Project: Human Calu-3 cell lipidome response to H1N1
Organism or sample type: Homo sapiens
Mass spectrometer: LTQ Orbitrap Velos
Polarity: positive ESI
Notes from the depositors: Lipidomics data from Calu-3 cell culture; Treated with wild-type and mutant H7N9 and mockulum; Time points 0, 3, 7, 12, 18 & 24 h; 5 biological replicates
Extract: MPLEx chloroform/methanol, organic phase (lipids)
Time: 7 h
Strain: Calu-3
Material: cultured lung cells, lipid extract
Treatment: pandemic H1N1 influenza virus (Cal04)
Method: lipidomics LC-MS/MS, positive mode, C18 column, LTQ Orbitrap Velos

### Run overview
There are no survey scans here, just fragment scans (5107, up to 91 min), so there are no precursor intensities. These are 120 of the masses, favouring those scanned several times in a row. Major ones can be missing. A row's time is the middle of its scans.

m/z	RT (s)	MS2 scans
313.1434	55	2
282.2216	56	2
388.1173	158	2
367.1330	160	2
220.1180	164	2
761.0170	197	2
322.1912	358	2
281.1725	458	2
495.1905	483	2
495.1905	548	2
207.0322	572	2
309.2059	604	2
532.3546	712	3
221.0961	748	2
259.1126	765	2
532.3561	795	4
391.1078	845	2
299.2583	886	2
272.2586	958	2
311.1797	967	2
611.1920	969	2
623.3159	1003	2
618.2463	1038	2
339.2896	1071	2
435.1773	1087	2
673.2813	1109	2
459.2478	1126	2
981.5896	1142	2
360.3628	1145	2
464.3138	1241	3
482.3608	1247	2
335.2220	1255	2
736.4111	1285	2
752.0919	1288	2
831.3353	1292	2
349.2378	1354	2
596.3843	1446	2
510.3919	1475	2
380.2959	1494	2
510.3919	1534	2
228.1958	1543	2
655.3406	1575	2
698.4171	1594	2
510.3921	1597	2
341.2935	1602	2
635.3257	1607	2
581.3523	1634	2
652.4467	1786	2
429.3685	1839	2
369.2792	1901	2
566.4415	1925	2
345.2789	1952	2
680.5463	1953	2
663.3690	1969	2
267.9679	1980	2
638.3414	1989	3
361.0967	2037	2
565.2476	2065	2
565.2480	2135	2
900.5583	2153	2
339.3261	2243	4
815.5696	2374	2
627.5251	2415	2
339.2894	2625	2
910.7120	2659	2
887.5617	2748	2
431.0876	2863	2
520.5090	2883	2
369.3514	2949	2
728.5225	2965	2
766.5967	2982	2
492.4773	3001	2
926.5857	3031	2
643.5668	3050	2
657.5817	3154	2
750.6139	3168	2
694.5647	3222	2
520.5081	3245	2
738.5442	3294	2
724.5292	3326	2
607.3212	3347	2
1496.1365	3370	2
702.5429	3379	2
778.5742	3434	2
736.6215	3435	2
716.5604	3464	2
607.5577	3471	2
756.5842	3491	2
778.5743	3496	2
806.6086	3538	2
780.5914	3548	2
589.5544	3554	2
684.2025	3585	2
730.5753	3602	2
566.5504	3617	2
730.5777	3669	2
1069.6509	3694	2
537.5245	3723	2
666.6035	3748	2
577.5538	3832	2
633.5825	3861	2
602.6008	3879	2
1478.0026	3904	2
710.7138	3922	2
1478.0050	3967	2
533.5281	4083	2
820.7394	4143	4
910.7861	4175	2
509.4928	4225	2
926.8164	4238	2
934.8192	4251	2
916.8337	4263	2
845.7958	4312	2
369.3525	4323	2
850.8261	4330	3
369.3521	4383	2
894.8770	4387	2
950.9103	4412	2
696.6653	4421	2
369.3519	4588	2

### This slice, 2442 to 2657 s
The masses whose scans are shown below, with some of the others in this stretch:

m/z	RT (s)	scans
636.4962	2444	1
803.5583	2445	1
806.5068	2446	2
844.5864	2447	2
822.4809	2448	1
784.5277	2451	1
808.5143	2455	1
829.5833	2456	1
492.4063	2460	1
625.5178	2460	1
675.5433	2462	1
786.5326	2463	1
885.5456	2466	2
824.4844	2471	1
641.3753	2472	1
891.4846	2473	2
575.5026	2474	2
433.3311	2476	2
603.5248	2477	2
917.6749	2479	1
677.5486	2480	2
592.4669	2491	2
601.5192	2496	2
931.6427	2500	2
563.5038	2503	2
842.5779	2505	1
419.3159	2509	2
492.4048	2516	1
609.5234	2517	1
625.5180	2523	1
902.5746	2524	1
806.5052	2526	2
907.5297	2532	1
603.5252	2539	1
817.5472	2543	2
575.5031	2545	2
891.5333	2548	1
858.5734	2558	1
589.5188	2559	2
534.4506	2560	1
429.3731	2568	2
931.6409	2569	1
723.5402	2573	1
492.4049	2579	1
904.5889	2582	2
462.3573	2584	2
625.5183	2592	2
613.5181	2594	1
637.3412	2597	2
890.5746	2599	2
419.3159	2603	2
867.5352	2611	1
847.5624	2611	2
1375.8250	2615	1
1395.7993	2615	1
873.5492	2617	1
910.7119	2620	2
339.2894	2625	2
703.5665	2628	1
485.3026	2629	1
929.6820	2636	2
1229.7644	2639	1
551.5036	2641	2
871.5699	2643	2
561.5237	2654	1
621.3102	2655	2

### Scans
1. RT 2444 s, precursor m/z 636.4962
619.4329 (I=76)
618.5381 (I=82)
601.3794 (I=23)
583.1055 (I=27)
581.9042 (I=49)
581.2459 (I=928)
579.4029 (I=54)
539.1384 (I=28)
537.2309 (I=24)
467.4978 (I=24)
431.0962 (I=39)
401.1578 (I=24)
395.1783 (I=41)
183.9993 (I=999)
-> Ion formula probably C34H71NO7P+. This scan alone may not settle the call.

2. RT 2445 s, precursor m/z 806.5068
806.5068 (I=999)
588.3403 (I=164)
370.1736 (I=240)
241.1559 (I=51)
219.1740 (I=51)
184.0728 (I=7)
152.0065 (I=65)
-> [M+Na]+ of C48H69N3O6; a weak lead is CC(C)Cc1cc(Cn2c(=O)n(Cc3cc(CC(C)C)c(O)c(C(C)(C)C)c3)c(=O)n(Cc3cc(CC(C)C)c(O)c(C(C)(C)C)c3)c2=O)cc(C(C)(C)C)c1O or something close to it. (p = 0.51). Likely class: Benzene and substituted derivatives.
Peak assignments:
- 152.0065 C3H3N3NaO3+
- 219.1740 C15H23O+
- 241.1559 C15H22NaO+
- 370.1736 C18H25N3NaO4+
- 806.5068 C48H69N3NaO6+ (precursor)

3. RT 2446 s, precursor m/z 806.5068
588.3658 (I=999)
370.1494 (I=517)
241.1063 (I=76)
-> Likely formula C48H69N3O6 ([M+Na]+, ion C48H69N3NaO6+). (p = 0.75). Likely class: Benzene and substituted derivatives. This scan alone may not settle the call.
Peak assignments:
- 241.1063 C12H17O5+
- 370.1494 C18H23N2NaO5+•

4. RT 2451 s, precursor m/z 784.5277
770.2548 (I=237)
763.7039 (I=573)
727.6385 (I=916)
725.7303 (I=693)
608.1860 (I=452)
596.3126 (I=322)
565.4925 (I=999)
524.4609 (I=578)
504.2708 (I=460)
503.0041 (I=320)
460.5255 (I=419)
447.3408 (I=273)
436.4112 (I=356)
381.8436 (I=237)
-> Comes out with scan 2, and the two masses fit one molecule, C48H69N3O6, as [M+Na]+ there and [M+H]+ here. So this ion is probably C48H70N3O6+.

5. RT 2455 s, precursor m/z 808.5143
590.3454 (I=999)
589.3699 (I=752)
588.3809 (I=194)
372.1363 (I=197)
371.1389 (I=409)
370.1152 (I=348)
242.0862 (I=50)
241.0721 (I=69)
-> Ion formula probably C48H69N3NaO6+. What was isolated is the M+2 isotope of that ion. (p = 0.57)

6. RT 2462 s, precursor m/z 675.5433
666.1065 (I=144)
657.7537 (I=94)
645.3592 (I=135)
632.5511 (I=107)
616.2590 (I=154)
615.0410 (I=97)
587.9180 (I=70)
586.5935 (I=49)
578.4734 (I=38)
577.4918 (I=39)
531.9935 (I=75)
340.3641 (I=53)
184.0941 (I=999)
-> Ion formula probably C37H76N2O6P+. This scan alone may not settle the call.

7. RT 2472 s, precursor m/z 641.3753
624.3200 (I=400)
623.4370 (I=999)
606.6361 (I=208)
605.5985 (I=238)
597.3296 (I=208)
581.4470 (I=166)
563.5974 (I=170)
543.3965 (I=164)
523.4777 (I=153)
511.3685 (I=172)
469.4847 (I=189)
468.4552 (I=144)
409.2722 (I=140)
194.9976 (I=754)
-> Neutral losses: H3PO4 to 543.3965.

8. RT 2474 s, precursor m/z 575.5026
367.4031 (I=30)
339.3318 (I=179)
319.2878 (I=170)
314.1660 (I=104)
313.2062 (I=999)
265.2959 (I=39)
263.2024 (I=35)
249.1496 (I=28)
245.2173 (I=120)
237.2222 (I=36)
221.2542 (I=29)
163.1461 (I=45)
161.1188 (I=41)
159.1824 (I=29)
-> The ion is C37H67O4+. This scan alone may not settle the call. Much of the strong signal is not assigned to this ion.

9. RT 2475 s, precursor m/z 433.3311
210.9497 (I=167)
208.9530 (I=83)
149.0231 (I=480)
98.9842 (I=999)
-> Ion formula probably C27H45O4+. Much of the strong signal is not assigned to this ion.

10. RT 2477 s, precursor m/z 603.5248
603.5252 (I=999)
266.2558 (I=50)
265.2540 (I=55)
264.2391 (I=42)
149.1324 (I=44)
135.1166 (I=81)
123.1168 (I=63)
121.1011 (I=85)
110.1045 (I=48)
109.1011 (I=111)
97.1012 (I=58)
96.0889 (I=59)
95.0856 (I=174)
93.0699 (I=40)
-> Ion formula probably C39H69O4+.

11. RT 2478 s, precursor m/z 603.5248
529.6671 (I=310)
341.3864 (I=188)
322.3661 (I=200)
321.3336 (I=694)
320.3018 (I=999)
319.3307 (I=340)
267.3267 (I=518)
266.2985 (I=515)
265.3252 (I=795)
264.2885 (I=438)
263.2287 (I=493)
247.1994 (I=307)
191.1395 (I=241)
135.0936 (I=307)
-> Ion formula probably C39H69O4+. What was isolated is the M+2 isotope of that ion.

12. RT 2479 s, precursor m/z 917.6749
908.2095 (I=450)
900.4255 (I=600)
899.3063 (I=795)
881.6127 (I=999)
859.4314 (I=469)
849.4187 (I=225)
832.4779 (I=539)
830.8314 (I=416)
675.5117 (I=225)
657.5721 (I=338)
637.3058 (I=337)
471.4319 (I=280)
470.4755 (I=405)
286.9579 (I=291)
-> Ion formula probably C53H94N2O8P+. Much of the strong signal is not assigned to this ion.

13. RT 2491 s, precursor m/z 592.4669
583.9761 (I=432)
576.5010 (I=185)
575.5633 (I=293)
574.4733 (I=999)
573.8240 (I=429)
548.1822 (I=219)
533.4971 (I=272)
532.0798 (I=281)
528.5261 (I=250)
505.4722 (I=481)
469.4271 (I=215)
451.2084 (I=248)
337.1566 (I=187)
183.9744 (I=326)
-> The ion is C32H67NO6P+. This scan alone may not settle the call.

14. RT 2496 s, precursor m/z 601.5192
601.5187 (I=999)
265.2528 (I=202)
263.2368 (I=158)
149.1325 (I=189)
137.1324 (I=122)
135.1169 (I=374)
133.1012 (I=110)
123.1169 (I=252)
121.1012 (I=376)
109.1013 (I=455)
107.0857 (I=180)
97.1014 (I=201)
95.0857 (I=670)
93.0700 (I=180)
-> Likely formula C39H70O5 ([M+H-H2O]+, ion C39H69O4+). (p = 0.84).
Peak assignments:
- 93.0700 C7H9+
- 95.0857 C7H11+
- 97.1014 C7H13+
- 107.0857 C8H11+
- 109.1013 C8H13+
- 121.1012 C9H13+
- 123.1169 C9H15+
- 133.1012 C10H13+
- 135.1169 C10H15+
- 137.1324 C10H17+
- 149.1325 C11H17+
- 263.2368 C18H31O+
- 265.2528 C18H33O+
- 601.5187 C39H69O4+ (precursor)

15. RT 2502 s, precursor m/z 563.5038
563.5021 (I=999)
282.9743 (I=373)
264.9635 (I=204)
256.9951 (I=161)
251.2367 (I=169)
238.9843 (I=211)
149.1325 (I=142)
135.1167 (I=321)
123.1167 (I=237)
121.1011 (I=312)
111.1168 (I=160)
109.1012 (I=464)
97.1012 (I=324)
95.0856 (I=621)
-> Ion formula probably C36H67O4+.
Peak assignments:
- 95.0856 C7H11+
- 97.1012 C7H13+
- 109.1012 C8H13+
- 111.1168 C8H15+
- 121.1011 C9H13+
- 123.1167 C9H15+
- 135.1167 C10H15+
- 149.1325 C11H17+
- 251.2367 C17H31O+
- 563.5021 C36H67O4+ (precursor)

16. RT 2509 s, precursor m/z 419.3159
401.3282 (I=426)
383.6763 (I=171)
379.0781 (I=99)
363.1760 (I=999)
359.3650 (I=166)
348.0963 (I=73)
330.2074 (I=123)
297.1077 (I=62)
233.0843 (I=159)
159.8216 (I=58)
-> Ion formula probably C26H43O4+.

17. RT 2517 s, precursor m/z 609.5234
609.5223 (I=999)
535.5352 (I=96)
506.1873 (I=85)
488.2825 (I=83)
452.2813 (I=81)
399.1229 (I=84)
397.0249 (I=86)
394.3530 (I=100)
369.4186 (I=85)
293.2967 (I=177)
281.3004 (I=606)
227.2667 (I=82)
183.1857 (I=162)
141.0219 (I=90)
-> Unknown.

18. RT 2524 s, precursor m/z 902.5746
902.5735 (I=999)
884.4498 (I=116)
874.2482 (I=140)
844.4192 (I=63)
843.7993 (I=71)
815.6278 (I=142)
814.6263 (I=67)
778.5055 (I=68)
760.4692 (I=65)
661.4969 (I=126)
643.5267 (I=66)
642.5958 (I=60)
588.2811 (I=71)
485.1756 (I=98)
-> Ion formula probably C47H85NO13P+. Another ion of the same compound would help confirm this.

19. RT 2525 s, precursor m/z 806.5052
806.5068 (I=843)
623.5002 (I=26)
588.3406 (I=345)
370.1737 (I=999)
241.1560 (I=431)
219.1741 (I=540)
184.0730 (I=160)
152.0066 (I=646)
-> [M+Na]+ of C48H69N3O6; a weak lead is CC(C)Cc1cc(Cn2c(=O)n(Cc3cc(CC(C)C)c(O)c(C(C)(C)C)c3)c(=O)n(Cc3cc(CC(C)C)c(O)c(C(C)(C)C)c3)c2=O)cc(C(C)(C)C)c1O or something close to it. (p = 0.50). Likely class: Benzene and substituted derivatives.
Peak assignments:
- 152.0066 C3H3N3NaO3+
- 219.1741 C15H23O+
- 241.1560 C15H22NaO+
- 370.1737 C18H25N3NaO4+
- 806.5068 C48H69N3NaO6+ (precursor)

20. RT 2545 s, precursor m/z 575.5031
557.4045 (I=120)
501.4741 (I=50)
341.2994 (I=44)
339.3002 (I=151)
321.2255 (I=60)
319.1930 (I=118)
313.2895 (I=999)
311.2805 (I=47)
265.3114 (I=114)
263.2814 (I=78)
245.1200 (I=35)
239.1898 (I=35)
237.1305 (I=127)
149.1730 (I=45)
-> Ion formula probably C37H67O4+. (p = 0.55).
Peak assignments:
- 313.2895 C23H37+

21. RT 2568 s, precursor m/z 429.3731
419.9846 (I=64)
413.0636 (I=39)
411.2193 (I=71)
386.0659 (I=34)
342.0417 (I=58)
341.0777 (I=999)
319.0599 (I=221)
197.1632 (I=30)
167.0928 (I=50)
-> The ion is C29H49O2+. This scan alone may not settle the call. Much of the strong signal is not assigned to this ion.

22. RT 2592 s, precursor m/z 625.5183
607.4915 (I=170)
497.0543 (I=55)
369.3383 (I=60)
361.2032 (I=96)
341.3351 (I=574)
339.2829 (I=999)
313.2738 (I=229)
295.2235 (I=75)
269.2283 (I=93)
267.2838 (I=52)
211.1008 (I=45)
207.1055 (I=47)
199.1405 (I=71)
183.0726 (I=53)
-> The ion is C41H69O4+. This scan alone may not settle the call. Much of the strong signal is not assigned to this ion.

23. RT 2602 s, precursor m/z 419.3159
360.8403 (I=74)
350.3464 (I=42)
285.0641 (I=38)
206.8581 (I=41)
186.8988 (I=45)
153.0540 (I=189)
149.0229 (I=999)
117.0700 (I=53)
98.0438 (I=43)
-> Likely formula C26H42O4 ([M+H]+, ion C26H43O4+). (p = 0.70). Likely class: Benzene and substituted derivatives.
Possible structures for C26H42O4 [M+H]+ (probability):
- Diisononyl phthalate, CC(C)CCCCCCOC(=O)c1ccccc1C(=O)OCCCCCCC(C)C 0.29
- Octyl decyl phthalate, CCCCCCCCCCOC(=O)c1ccccc1C(=O)OCCCCCCCC 0.06
- 1-O-dodecyl 2-O-(4-methylpentyl) benzene-1,2-dicarboxylate, CCCCCCCCCCCCOC(=O)c1ccccc1C(=O)OCCCC(C)C 0.04
- Dinonyl phthalate, CCCCCCCCCOC(=O)c1ccccc1C(=O)OCCCCCCCCC 0.04
- not listed 0.57
Peak assignments:
- 117.0700 C9H9+
- 149.0229 C8H5O3+
- 153.0540 C8H9O3+

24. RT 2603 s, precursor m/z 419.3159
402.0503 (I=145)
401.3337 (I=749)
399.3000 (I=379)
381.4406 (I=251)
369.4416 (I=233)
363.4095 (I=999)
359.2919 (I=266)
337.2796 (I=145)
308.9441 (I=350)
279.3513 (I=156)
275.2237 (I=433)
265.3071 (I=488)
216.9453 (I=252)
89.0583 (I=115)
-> The ion is C26H43O4+. This scan alone may not settle the call.

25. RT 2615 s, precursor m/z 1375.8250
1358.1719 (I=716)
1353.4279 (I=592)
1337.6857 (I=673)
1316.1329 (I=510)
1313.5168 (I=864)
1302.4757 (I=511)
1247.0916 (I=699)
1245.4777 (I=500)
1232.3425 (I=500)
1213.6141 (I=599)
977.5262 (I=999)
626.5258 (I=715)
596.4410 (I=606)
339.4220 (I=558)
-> Ion formula probably C76H120NaO20+. Much of the strong signal is not assigned to this ion.

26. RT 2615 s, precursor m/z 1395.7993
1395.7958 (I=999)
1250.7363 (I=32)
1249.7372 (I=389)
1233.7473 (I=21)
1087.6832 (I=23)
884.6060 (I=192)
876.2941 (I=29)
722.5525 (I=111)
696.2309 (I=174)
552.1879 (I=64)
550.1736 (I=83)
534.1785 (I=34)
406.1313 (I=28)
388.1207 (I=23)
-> [M+Na]+ of C66H120N2O27; a weak lead is CCCCCCCCCCCCCC=CC(O)C(COC1OC(CO)C(OC2OC(CO)C(O)C(OC3OC(CO)C(OC4OC(CO)C(O)C(O)C4OC4OC(C)C(O)C(O)C4O)C(O)C3NC(C)=O)C2O)C(O)C1O)NC(=O)CCCCCCCCCCCCCCC or something close to it. (p = 0.52). Likely class: Sphingolipids.
Peak assignments:
- 388.1207 C14H23NNaO10+
- 406.1313 C14H25NNaO11+
- 1249.7372 C60H110N2NaO23+
- 1395.7958 C66H120N2NaO27+ (precursor)

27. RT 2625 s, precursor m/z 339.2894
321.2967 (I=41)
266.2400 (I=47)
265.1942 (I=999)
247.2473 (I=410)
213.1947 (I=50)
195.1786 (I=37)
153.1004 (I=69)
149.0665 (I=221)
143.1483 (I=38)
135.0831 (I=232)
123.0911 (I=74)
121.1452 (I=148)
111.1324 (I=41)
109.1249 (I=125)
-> The ion is C21H39O3+. This scan alone may not settle the call. Much of the strong signal is not assigned to this ion.

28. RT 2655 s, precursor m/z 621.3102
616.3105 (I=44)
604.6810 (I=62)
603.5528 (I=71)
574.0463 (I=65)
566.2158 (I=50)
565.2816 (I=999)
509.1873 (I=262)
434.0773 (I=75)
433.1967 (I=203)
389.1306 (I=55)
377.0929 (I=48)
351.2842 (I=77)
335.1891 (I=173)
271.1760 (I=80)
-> Likely formula C33H50O7P2 ([M+H]+, ion C33H51O7P2+). (p = 0.89). Likely class: Benzene and substituted derivatives. This scan alone may not settle the call.
Possible structures for C33H50O7P2 [M+H]+ (probability):
- CC(C)(C)c1ccc(OP2OCC3(CO2)COP(=O)(Oc2ccc(C(C)(C)C)cc2C(C)(C)C)OC3)c(C(C)(C)C)c1 0.29
- CC(C)(C)c1ccc(OP2(=O)OCC3(CO2)COP(=O)(c2ccc(C(C)(C)C)cc2C(C)(C)C)OC3)c(C(C)(C)C)c1 (in silico) 0.03
- not listed 0.68
Peak assignments:
- 335.1891 C16H33O3P2+
- 377.0929 C15H23O7P2+
- 509.1873 C25H35O7P2+
- 565.2816 C30H47O6P2+ (loss of C3H4O)

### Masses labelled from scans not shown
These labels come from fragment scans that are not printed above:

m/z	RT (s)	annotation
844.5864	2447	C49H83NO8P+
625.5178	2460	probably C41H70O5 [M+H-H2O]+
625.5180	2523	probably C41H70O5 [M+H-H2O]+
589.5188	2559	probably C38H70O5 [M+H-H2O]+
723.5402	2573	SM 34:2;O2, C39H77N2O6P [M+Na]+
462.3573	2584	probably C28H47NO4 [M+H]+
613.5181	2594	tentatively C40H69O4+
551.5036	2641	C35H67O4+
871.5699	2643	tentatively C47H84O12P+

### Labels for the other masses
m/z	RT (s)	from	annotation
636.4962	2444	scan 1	tentatively C34H71NO7P+
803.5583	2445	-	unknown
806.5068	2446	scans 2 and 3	tentatively CC(C)Cc1cc(Cn2c(=O)n(Cc3cc(CC(C)C)c(O)c(C(C)(C)C)c3)c(=O)n(Cc3cc(CC(C)C)c(O)c(C(C)(C)C)c3)c2=O)cc(C(C)(C)C)c1O or an isomer, C48H69N3O6 [M+Na]+, usually a lab contaminant
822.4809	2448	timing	probably [M+K]+ of the molecule that gives 806.5068 (C48H69N3O6), usually a lab contaminant
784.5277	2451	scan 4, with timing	probably [M+H]+ of the molecule that gives 806.5068 (C48H69N3O6), usually a lab contaminant
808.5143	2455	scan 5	perhaps an isotope peak of C48H69N3NaO6+
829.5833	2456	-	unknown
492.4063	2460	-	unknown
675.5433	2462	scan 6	tentatively C37H76N2O6P+
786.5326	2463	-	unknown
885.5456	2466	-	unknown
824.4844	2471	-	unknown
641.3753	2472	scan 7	unknown
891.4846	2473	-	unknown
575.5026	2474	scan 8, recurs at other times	probably C37H67O4+ (the spectrum may be mixed) (perhaps background, or a peak's tail)
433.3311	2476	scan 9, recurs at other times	tentatively C27H45O4+ (the spectrum may be mixed) (perhaps background, or a peak's tail)
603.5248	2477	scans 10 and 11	perhaps an isotope peak of C39H69O4+
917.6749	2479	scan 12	tentatively C53H94N2O8P+ (the spectrum may be mixed)
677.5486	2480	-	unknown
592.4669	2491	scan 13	probably C32H67NO6P+
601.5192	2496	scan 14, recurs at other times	probably C39H70O5 [M+H-H2O]+ (perhaps background, or a peak's tail)
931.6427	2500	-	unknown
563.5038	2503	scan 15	tentatively C36H67O4+
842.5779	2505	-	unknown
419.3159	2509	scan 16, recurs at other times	tentatively C26H43O4+ (perhaps background, or a peak's tail)
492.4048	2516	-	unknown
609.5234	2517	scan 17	unknown
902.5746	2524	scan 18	tentatively C47H85NO13P+
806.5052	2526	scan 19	tentatively CC(C)Cc1cc(Cn2c(=O)n(Cc3cc(CC(C)C)c(O)c(C(C)(C)C)c3)c(=O)n(Cc3cc(CC(C)C)c(O)c(C(C)(C)C)c3)c2=O)cc(C(C)(C)C)c1O or an isomer, C48H69N3O6 [M+Na]+, usually a lab contaminant
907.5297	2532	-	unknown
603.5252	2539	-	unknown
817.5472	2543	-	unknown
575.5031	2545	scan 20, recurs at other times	tentatively C37H67O4+ (perhaps background, or a peak's tail)
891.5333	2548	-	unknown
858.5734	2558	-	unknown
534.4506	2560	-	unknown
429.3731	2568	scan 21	probably C29H49O2+ (the spectrum may be mixed)
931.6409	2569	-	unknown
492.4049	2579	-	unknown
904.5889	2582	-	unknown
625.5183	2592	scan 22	probably C41H69O4+ (the spectrum may be mixed)
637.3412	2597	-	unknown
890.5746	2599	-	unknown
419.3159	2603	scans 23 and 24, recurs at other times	probably C26H42O4 [M+H]+ (perhaps background, or a peak's tail)
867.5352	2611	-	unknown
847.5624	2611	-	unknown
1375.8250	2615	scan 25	tentatively C76H120NaO20+ (the spectrum may be mixed)
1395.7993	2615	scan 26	tentatively CCCCCCCCCCCCCC=CC(O)C(COC1OC(CO)C(OC2OC(CO)C(O)C(OC3OC(CO)C(OC4OC(CO)C(O)C(O)C4OC4OC(C)C(O)C(O)C4O)C(O)C3NC(C)=O)C2O)C(O)C1O)NC(=O)CCCCCCCCCCCCCCC or an isomer, C66H120N2O27 [M+Na]+
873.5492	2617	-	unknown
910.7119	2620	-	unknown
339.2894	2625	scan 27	probably C21H39O3+ (the spectrum may be mixed)
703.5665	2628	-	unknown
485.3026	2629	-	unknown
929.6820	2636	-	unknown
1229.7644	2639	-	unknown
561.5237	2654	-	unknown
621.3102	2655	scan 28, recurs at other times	probably C33H50O7P2 [M+H]+ (perhaps background, or a peak's tail)

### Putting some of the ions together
- At 2446 s, 3 masses probably come from one molecule, tentatively CC(C)Cc1cc(Cn2c(=O)n(Cc3cc(CC(C)C)c(O)c(C(C)(C)C)c3)c(=O)n(Cc3cc(CC(C)C)c(O)c(C(C)(C)C)c3)c2=O)cc(C(C)(C)C)c1O or an isomer (C48H69N3O6), usually a lab contaminant: 806.5068 [M+Na]+, 784.5277 [M+H]+ and 822.4809 [M+K]+.